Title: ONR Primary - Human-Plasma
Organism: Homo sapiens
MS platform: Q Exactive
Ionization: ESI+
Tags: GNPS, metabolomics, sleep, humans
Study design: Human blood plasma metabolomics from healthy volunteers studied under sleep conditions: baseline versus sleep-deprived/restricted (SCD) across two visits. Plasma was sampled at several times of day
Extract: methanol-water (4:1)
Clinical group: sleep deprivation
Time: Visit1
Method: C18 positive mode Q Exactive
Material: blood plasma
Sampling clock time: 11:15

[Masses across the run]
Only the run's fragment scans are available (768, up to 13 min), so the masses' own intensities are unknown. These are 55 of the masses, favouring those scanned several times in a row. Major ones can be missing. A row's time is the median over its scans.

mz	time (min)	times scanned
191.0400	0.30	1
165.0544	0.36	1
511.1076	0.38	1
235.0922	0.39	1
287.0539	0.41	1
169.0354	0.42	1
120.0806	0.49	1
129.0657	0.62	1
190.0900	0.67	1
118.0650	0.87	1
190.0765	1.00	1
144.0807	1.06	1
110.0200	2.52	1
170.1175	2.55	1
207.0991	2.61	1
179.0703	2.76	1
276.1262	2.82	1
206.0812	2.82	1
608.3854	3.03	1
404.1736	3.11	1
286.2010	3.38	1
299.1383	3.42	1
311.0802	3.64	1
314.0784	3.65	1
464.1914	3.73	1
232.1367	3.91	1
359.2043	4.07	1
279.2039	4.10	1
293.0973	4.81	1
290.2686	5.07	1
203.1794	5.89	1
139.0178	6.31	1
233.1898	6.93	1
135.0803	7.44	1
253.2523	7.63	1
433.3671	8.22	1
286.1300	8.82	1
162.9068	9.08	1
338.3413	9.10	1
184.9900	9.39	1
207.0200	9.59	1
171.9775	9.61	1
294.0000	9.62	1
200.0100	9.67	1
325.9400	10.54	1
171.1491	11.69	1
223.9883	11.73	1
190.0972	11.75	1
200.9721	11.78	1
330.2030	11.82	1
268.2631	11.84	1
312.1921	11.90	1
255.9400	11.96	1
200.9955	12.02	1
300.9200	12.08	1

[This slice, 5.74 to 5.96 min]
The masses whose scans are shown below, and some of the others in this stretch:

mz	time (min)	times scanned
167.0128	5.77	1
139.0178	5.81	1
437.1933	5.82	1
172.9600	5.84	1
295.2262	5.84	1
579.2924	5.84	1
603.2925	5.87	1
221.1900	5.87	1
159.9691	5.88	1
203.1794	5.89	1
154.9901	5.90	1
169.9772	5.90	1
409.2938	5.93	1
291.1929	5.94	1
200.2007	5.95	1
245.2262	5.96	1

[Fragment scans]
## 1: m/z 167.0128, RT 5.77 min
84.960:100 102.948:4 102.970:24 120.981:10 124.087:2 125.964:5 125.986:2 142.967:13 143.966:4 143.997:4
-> Likely inorganic or metal-containing ion. Confidence 0.80.

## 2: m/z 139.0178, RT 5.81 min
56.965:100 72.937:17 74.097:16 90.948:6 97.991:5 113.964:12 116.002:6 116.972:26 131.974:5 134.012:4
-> Likely inorganic or metal-containing ion. Confidence 0.80.

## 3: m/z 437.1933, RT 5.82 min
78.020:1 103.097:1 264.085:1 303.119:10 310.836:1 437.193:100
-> Ion formula probably C24H30NaO6+. Confidence 0.88.
Peaks: 437.193 = precursor; 303.119 = C15H20NaO5+

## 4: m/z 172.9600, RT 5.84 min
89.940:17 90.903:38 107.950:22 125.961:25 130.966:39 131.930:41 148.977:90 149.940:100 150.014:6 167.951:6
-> Likely inorganic or metal-containing ion. Confidence 0.80.

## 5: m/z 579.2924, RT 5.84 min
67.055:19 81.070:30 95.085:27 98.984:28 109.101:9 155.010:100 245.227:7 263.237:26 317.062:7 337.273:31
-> Ion formula probably C27H48O11P+. Confidence 0.81. Class: Glycerophospholipids.
Peaks: 337.273 = C21H37O3+; 317.062 = C9H18O10P+; 263.237 = C18H31O+; 245.227 = C18H29+; 155.010 = C3H8O5P+; 109.101 = C8H13+; 98.984 = H4O4P+; 95.085 = C7H11+; 81.070 = C6H9+; 67.055 = C5H7+

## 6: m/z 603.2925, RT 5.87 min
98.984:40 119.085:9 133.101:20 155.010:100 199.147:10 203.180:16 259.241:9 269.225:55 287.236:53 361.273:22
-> Ion formula probably C29H48O11P+. Confidence 0.69.
Peaks: 361.273 = C23H37O3+; 287.236 = C20H31O+; 269.225 = C20H29+; 203.180 = C15H23+; 199.147 = C15H19+; 155.010 = C3H8O5P+; 133.101 = C10H13+; 119.085 = C9H11+; 98.984 = H4O4P+

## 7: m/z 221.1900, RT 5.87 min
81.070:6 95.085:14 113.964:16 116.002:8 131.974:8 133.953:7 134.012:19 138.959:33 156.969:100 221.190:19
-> Ion formula probably C15H25O+. Some main peaks are unassigned, so the spectrum may be mixed.

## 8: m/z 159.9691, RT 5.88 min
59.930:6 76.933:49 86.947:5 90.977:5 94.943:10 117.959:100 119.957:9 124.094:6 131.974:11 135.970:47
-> Likely inorganic or metal-containing ion. Confidence 0.80.

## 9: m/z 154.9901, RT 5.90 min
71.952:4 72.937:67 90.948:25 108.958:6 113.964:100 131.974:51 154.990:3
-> Likely inorganic or metal-containing ion. Confidence 0.80.

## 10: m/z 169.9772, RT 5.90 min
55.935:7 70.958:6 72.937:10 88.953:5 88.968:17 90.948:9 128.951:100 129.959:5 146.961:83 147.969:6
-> Likely inorganic or metal-containing ion. Confidence 0.80.

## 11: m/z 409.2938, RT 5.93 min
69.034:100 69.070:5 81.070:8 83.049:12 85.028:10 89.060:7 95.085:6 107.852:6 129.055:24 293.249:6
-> The ion is C24H41O5+. A better scan would help confirm this. Confidence 0.93.
Possible structures (probability): CCCCCC=CCC=CCCCCCCCC(=O)OC1COC2C(O)COC12 as [M+H]+ (34%); CCCCCCC(O)CC=CCCCCCCCC(=O)OC1COC2C(O)COC12 as [M+H-H2O]+ (3%); CCCCCC=CCC=CCCCCCCCC(=O)OCC(O)C1OCC(O)C1O as [M+H-H2O]+ (3%); something else (60%)
Peaks: 129.055 = C6H9O3+; 95.085 = C7H11+; 85.028 = C4H5O2+; 83.049 = C5H7O+; 81.070 = C6H9+; 69.070 = C5H9+; 69.034 = C4H5O+

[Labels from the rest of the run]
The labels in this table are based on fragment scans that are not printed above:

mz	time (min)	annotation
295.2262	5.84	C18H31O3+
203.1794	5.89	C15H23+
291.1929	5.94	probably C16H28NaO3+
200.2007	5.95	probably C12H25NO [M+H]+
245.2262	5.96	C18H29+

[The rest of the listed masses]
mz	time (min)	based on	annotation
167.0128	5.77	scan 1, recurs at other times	probably an inorganic or metal-containing ion (perhaps background, or a peak's tail)
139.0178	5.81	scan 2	probably an inorganic or metal-containing ion
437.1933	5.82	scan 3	tentatively C24H30NaO6+
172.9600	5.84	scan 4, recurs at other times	probably an inorganic or metal-containing ion (perhaps background, or a peak's tail)
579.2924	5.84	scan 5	tentatively C27H48O11P+
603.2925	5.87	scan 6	tentatively C29H48O11P+
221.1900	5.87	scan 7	tentatively C15H25O+ (the spectrum may be mixed)
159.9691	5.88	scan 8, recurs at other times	probably an inorganic or metal-containing ion (perhaps background, or a peak's tail)
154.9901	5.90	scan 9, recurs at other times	probably an inorganic or metal-containing ion (perhaps background, or a peak's tail)
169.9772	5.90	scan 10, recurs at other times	probably an inorganic or metal-containing ion (perhaps background, or a peak's tail)
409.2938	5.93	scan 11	probably C24H41O5+